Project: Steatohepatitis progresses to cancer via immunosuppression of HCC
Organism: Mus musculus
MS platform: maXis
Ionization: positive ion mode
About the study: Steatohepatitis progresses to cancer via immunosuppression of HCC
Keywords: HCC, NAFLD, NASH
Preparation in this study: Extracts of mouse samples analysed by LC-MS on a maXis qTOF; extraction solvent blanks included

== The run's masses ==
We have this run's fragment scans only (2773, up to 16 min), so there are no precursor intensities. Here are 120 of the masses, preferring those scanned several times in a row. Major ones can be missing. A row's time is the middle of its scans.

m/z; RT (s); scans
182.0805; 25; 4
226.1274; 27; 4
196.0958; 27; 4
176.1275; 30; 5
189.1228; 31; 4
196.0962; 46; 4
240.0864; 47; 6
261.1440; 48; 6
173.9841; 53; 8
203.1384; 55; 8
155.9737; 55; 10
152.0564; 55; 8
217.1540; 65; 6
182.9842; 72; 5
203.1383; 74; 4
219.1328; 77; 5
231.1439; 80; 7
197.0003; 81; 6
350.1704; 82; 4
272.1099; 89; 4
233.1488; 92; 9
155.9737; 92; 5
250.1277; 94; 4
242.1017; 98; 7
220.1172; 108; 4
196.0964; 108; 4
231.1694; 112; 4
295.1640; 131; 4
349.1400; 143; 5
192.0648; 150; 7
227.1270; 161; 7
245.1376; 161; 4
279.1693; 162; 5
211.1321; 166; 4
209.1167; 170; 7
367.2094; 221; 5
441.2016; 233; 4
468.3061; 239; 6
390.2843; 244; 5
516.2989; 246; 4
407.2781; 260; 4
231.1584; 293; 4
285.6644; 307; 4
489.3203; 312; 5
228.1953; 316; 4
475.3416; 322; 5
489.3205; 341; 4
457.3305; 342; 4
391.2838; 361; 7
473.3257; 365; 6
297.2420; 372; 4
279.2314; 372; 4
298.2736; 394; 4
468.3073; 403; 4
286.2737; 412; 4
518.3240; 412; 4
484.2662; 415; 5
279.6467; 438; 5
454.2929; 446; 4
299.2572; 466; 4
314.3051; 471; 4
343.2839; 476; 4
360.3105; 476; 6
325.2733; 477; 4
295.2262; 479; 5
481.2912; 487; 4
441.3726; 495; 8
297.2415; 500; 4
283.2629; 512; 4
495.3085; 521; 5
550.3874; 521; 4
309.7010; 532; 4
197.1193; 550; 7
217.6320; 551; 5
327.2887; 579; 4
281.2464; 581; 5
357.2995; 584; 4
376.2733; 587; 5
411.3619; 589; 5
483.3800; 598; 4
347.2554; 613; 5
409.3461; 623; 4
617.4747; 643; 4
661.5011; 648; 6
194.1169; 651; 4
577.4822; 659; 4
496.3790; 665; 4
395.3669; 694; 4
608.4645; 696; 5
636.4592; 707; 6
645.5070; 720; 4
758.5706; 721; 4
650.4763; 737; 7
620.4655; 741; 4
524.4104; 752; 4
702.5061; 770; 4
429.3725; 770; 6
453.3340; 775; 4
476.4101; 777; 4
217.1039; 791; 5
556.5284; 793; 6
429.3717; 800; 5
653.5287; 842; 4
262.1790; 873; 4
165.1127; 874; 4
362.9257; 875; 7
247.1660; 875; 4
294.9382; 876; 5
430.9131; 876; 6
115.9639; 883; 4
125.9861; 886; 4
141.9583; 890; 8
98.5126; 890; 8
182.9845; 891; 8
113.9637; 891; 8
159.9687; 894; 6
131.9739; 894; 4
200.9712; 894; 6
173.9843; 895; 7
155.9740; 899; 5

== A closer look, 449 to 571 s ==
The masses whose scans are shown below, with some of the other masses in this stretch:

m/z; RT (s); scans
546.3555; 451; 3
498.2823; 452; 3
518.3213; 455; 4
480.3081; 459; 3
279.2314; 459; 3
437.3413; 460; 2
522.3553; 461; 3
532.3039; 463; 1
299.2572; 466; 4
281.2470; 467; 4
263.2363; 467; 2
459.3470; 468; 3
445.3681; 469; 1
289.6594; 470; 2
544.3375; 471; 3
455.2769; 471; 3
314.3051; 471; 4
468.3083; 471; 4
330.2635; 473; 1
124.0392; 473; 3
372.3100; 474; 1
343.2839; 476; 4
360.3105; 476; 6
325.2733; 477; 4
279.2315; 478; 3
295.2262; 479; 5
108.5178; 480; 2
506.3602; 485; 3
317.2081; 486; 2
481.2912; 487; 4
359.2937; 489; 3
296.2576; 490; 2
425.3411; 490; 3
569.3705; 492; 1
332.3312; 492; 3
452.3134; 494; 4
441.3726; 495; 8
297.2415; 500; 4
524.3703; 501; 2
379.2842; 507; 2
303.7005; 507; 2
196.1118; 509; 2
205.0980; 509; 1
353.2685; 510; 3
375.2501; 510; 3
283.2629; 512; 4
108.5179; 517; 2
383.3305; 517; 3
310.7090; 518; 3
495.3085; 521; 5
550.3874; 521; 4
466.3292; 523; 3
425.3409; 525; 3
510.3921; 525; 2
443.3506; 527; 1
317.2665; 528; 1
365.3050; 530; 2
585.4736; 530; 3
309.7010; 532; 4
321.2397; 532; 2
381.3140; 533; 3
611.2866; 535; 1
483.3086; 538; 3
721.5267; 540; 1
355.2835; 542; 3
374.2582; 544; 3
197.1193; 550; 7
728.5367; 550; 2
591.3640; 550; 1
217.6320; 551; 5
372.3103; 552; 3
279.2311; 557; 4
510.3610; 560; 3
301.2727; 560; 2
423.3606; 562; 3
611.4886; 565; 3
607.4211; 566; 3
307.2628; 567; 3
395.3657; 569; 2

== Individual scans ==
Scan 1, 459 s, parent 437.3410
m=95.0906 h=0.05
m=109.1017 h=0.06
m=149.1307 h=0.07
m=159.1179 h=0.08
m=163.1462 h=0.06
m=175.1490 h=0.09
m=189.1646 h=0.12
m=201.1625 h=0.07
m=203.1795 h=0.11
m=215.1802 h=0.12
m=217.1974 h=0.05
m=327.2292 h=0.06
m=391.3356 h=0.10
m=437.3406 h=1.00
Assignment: Fragment formulas: 391.3356 C29H43+, 215.1802 C16H23+, 203.1795 C15H23+, 201.1625 C15H21+, 189.1646 C14H21+, 175.1490 C13H19+. The ion is C30H45O2+. Class: Prenol lipids.

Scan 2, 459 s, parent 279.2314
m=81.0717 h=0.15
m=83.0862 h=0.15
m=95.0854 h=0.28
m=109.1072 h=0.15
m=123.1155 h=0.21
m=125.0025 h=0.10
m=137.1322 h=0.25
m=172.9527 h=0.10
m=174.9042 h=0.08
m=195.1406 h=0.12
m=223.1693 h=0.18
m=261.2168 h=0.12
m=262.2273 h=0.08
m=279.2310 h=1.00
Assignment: Mass differences fit C4H8 to 223.1693. Fragments with one fitting formula: 137.1322 C10H17+, 95.0854 C7H11+, 83.0862 C6H11+.

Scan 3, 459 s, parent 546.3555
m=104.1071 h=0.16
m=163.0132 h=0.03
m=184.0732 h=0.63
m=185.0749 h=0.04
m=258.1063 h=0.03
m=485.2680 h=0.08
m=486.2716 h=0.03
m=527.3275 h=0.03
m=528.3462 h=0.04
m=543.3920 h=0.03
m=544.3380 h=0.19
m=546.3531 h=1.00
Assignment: Fragments: 184.0732 C5H15NO4P+, 104.1071 C5H14NO+. Likely formula C28H52NO7P ([M+H]+, ion C28H53NO7P+). Class: Glycerophospholipids.

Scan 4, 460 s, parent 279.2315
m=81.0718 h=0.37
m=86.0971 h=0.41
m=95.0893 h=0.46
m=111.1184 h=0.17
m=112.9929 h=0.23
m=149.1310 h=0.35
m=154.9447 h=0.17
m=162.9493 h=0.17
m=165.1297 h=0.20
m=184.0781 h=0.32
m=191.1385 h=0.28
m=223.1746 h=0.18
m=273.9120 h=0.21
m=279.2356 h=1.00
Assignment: Fragments with one fitting formula: 86.0971 C5H12N+. Commonly read as 86.0971 (leucine or isoleucine immonium), though other structures fit.

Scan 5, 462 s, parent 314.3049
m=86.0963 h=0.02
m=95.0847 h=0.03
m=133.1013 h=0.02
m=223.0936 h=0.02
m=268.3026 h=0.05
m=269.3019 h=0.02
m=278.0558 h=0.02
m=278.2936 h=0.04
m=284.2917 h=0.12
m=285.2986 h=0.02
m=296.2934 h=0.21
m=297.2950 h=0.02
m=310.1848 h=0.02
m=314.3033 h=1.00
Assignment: Mass differences fit H2O to 296.2934. Assigned product ions: 296.2934 C19H38NO+, 133.1013 C10H13+, 95.0847 C7H11+, 86.0963 C5H12N+. Likely formula C19H39NO2 ([M+H]+, ion C19H40NO2+).

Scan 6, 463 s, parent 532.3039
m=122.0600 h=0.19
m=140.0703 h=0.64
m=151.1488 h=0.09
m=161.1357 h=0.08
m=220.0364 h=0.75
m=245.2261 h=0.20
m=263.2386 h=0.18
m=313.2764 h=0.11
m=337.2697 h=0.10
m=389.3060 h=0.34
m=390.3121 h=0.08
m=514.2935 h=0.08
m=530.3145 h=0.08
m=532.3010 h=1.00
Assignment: Mass differences fit H2O to 514.2935. Fragments with one fitting formula: 151.1488 C11H19+. Tentative formulas, best first: C26H47NO8P+, score 0.76; C25H46N3O7S+, score 0.24. If right, neutral C26H46NO8P, [M+H]+.

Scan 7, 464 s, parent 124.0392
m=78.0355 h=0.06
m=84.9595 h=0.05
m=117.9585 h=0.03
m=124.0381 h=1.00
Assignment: Tentative composition C6H6NO2+. This scan alone may not settle the call.

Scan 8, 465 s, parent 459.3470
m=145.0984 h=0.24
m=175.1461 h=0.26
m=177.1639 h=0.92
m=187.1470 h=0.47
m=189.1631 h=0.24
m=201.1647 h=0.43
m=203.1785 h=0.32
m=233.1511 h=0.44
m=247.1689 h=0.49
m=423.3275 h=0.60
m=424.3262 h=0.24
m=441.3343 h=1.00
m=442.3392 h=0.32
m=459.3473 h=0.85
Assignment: Mass differences fit H2O to 441.3343, 2 H2O to 423.3275. Likely formula C29H46O4 ([M+H]+, ion C29H47O4+). Class: Prenol lipids.

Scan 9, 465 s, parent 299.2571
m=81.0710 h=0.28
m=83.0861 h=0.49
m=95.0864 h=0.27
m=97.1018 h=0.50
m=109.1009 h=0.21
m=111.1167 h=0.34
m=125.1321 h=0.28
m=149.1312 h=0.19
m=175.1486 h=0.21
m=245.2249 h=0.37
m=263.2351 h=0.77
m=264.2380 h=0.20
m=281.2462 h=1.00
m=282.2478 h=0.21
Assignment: Mass differences fit H2O to 281.2462, 2 H2O to 263.2351, 3 H2O to 245.2249. The ion is C18H35O3+.

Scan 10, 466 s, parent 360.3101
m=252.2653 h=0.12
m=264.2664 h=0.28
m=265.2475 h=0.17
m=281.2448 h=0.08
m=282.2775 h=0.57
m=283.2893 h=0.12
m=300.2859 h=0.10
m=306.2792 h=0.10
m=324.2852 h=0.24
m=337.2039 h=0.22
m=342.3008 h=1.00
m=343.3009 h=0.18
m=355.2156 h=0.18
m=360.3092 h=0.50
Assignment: Mass differences fit H2O to 342.3008, 3 H2O to 306.2792. Likely formula C20H41NO4 ([M+H]+, ion C20H42NO4+).

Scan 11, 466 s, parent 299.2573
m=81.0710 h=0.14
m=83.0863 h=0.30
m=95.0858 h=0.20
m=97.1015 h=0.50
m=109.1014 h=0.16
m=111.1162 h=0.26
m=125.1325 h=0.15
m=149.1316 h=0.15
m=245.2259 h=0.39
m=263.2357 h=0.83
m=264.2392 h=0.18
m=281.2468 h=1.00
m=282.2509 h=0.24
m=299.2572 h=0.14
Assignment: Mass differences fit H2O to 281.2468, 2 H2O to 263.2357, 3 H2O to 245.2259. The ion is C18H35O3+.

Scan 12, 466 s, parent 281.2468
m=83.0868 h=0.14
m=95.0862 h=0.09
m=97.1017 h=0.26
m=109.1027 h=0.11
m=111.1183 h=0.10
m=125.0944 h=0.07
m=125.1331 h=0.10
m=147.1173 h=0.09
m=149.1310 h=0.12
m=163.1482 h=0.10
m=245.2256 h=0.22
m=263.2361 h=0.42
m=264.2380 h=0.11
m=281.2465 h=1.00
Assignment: Mass differences fit H2O to 263.2361, 2 H2O to 245.2256. Assigned ions: 263.2361 C18H31O+, 97.1017 C7H13+. Likely formula C18H32O2 ([M+H]+, ion C18H33O2+). Class: Fatty Acyls.

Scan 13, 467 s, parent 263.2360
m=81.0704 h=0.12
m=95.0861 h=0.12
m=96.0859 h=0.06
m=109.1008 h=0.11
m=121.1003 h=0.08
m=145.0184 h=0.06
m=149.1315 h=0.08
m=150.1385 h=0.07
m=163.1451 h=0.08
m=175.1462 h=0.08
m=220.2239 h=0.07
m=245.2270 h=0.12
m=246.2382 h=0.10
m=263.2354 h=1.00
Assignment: Assigned ions: 245.2270 C18H29+, 95.0861 C7H11+, 81.0704 C6H9+. The ion is C18H31O+.

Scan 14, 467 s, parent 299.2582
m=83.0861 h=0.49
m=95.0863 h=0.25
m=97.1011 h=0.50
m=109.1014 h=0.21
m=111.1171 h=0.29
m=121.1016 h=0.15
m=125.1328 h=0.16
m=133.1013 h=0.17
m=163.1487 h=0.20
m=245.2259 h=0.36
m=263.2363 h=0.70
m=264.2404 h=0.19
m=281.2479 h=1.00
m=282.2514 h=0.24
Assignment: Mass differences fit H2O to 281.2479, 2 H2O to 263.2363, 3 H2O to 245.2259. The ion is C18H35O3+.

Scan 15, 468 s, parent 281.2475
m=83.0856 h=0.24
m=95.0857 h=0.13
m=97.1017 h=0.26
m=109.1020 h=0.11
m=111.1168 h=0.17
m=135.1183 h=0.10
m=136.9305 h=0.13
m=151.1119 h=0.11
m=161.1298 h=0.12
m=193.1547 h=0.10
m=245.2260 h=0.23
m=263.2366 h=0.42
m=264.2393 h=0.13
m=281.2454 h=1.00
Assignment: Mass differences fit H2O to 263.2366, 2 H2O to 245.2260. Likely formula C18H32O2 ([M+H]+, ion C18H33O2+). Class: Fatty Acyls.

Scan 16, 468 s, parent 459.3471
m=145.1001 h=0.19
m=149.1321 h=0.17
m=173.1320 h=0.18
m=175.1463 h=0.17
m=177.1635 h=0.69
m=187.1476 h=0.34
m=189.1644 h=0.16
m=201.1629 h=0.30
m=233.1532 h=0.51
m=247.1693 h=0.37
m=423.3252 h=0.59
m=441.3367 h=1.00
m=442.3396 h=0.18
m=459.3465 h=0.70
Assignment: Mass differences fit H2O to 441.3367, 2 H2O to 423.3252. Peaks explained: 441.3367 C29H45O3+, 423.3252 C29H43O2+, 233.1532 C15H21O2+, 177.1635 C13H21+. Likely formula C29H46O4 ([M+H]+, ion C29H47O4+). Class: Prenol lipids.

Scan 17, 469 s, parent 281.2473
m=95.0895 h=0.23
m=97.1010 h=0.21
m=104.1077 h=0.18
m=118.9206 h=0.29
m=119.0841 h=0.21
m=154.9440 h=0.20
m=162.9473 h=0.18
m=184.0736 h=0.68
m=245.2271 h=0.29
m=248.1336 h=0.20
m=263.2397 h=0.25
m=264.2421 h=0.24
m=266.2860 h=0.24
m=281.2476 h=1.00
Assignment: Mass differences fit 2 H2O to 245.2271. Fragments with one fitting formula: 97.1010 C7H13+.

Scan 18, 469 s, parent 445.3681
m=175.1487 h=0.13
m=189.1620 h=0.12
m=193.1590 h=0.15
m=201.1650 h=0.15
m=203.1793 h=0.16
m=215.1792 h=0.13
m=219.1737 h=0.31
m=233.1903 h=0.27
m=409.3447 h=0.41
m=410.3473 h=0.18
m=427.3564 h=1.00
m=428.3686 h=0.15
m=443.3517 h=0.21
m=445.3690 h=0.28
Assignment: Fragments: 427.3564 C29H47O2+, 409.3447 C29H45O+, 219.1737 C15H23O+. The ion is C29H49O3+.

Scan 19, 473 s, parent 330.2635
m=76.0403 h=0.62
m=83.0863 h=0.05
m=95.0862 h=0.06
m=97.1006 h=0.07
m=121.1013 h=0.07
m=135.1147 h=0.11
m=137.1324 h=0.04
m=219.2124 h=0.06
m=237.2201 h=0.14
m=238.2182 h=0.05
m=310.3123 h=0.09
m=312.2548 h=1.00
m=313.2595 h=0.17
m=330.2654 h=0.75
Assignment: Formula C18H35NO4, ion [M+H]+. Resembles 3-hydroxyhexadecanoyl glycine (CCCCCCCCCCCCCC(O)CC(=O)NCC(=O)O) but not peak for peak; possibly an isomer. The spectrum does not place double bonds or branches. Belongs to Organic acids and derivatives > Carboxylic acids and derivatives.

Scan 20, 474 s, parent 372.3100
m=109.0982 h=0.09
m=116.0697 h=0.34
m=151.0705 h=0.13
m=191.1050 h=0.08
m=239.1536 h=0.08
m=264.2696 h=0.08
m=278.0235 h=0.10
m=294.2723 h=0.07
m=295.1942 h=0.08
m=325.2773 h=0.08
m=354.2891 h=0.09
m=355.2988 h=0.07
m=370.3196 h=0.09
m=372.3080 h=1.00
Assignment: Fragments: 264.2696 C18H34N+, 191.1050 C12H15O2+, 116.0697 C5H10NO2+. Tentative composition C21H42NO4+.

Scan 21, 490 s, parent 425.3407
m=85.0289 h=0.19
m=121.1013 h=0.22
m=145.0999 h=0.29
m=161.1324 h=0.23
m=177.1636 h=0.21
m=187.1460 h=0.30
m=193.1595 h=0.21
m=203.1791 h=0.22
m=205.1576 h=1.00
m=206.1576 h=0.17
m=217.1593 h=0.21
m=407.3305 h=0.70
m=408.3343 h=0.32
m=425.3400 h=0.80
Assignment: Assigned ions: 407.3305 C29H43O+, 205.1576 C14H21O+. The ion is C29H45O2+. Class: Prenol lipids.

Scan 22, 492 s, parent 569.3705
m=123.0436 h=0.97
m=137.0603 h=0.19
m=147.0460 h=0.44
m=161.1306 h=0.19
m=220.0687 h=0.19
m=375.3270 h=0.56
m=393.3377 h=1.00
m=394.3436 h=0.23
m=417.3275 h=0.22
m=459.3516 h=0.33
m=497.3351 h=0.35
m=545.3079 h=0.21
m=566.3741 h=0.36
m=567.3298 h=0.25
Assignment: Mass differences fit C6H8O6 to 393.3377.

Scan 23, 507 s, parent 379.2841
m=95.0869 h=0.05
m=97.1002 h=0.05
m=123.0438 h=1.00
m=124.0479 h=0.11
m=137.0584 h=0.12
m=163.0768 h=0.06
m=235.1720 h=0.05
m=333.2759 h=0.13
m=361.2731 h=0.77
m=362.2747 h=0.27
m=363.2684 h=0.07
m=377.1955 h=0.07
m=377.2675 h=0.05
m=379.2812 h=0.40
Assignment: Likely formula C23H38O4 ([M+H]+, ion C23H39O4+).
Chance of each structure for C23H38O4 [M+H]+:
17-(3,5-dihydroxyphenyl)heptadecanoic acid, O=C(O)CCCCCCCCCCCCCCCCc1cc(O)cc(O)c1 (in silico): 0.10
none of these: 0.90

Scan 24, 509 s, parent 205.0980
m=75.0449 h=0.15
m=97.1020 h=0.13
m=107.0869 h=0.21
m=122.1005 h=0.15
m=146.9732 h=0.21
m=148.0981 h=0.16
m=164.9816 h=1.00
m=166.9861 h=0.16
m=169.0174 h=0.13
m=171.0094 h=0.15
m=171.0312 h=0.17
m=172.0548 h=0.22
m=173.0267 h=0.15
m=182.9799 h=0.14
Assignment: Fragments with one fitting formula: 97.1020 C7H13+, 75.0449 C3H7O2+.

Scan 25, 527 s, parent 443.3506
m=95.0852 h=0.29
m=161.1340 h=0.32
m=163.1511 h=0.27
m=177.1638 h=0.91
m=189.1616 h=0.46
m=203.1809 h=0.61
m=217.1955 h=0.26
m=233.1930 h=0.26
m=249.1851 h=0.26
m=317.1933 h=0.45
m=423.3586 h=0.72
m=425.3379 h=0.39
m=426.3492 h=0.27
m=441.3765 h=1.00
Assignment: Mass differences fit H2O to 425.3379. Assigned ions: 425.3379 C29H45O2+, 249.1851 C16H25O2+, 177.1638 C13H21+, 95.0852 C7H11+. The ion is C29H47O3+. Much of the strong signal is not assigned to this ion.

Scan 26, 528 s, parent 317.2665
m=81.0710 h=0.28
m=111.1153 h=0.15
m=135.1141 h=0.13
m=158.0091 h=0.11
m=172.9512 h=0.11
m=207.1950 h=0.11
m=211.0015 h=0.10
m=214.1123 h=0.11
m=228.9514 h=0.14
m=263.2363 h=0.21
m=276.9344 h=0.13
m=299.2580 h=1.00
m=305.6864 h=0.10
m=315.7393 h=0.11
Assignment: Mass differences fit 3 H2O to 263.2363. Fragments: 299.2580 C18H35O3+, 263.2363 C18H31O+. Tentative composition C18H37O4+.

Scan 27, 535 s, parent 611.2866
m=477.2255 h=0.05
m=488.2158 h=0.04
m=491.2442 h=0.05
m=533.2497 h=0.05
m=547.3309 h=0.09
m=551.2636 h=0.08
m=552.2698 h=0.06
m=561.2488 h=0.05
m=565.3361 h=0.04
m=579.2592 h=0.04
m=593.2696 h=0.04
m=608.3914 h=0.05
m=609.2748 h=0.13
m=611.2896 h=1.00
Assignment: Mass differences fit CH4O to 579.2592, C2H4O2 to 551.2636. Tentative composition C35H39N4O6+.

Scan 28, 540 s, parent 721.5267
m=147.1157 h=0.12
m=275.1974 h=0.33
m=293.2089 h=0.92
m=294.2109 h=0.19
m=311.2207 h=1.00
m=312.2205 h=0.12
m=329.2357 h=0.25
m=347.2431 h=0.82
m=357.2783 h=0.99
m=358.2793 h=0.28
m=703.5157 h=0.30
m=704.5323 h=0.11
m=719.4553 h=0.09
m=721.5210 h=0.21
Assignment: Mass differences fit H2O to 703.5157.

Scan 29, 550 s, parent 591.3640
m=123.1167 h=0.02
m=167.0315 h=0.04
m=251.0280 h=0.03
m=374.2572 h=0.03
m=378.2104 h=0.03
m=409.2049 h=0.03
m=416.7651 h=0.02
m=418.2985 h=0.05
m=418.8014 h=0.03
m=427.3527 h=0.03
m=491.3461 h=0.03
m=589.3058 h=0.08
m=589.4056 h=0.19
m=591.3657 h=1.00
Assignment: Tentative composition C35H52NaO6+. This ion alone may not settle the call.

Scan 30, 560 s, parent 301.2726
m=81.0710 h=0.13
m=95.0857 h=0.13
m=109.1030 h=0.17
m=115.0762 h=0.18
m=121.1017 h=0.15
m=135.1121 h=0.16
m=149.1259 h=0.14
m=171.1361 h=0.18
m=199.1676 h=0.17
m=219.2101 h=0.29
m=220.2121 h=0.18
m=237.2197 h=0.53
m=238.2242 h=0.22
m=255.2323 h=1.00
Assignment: Likely formula C18H36O3 ([M+H]+, ion C18H37O3+). Class: Fatty Acyls.
Chance of each structure for C18H36O3 [M+H]+:
ethyl 10-hydroxyhexadecanoate, CCCCCCC(O)CCCCCCCCC(=O)OCC: 0.06
ethyl 11-hydroxyhexadecanoate, CCCCCC(O)CCCCCCCCCC(=O)OCC: 0.05
ethyl 16-hydroxyhexadecanoate, CCOC(=O)CCCCCCCCCCCCCCCO: 0.04
none of these: 0.85

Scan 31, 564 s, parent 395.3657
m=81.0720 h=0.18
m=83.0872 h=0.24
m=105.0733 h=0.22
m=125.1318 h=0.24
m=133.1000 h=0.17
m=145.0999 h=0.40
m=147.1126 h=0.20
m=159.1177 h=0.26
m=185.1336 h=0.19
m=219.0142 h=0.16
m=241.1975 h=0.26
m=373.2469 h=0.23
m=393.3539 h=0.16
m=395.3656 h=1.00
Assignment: Fragments with one fitting formula: 125.1318 C9H17+.

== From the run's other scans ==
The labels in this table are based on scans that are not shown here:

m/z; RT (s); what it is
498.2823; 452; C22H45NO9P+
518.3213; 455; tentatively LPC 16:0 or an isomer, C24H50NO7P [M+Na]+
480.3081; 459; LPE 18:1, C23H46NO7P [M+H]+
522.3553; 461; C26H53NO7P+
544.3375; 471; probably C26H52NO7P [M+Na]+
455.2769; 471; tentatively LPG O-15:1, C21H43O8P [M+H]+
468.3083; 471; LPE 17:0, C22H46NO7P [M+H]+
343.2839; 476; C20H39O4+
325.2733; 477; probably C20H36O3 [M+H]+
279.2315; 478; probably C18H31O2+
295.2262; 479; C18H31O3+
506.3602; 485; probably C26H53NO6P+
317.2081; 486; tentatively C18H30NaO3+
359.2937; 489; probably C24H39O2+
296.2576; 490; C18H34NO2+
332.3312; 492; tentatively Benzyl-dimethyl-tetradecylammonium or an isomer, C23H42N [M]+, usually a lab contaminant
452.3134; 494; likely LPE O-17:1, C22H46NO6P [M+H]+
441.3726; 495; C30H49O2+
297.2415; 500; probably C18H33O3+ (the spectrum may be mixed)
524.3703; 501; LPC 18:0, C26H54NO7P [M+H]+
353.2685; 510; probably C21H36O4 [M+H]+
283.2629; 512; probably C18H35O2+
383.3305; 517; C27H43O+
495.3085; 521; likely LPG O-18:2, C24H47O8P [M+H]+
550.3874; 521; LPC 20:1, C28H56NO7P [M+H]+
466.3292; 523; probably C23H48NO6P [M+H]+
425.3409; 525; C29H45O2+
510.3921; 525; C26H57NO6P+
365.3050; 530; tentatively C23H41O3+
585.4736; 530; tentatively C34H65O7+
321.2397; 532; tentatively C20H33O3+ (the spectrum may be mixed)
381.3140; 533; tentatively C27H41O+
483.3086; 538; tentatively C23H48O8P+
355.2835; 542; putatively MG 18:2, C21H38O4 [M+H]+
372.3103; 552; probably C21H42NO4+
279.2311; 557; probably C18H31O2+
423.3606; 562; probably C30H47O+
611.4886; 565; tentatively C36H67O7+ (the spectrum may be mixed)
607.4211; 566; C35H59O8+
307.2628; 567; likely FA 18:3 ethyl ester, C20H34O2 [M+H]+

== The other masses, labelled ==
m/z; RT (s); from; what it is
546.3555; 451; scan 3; probably C28H52NO7P [M+H]+
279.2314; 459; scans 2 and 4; not assigned
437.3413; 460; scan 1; C30H45O2+
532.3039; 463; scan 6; not assigned
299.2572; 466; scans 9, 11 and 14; C18H35O3+
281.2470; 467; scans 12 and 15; probably C18H32O2 [M+H]+
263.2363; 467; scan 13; probably C18H31O+
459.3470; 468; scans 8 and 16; probably C29H46O4 [M+H]+
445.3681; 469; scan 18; C29H49O3+
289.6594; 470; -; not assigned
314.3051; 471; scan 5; probably C19H39NO2 [M+H]+
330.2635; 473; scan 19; tentatively 3-hydroxyhexadecanoyl glycine or an isomer, C18H35NO4 [M+H]+
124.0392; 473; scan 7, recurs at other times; tentatively C6H6NO2+ (perhaps background, or a peak's tail)
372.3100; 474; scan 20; tentatively C21H42NO4+
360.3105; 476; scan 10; probably C20H41NO4 [M+H]+
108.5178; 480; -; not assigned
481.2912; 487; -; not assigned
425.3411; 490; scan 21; C29H45O2+
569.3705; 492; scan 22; not assigned
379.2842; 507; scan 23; probably C23H38O4 [M+H]+
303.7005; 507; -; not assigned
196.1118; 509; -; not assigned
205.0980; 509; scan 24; not assigned
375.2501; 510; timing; probably [M+Na]+ of the molecule that gives 353.2685 (C21H36O4)
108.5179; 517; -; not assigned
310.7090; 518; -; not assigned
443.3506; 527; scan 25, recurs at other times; probably C29H47O3+ (the spectrum may be mixed) (perhaps background, or a peak's tail)
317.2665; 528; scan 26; tentatively C18H37O4+
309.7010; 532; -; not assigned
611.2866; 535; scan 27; tentatively C35H39N4O6+
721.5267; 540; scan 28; not assigned
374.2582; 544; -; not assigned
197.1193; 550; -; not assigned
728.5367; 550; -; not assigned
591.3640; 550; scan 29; tentatively C35H52NaO6+
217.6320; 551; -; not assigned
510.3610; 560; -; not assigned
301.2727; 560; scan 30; probably C18H36O3 [M+H]+
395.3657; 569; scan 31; not assigned

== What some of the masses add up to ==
- At 510 s, 2 masses probably come from one molecule, C21H36O4: 353.2685 [M+H]+ and 375.2501 [M+Na]+.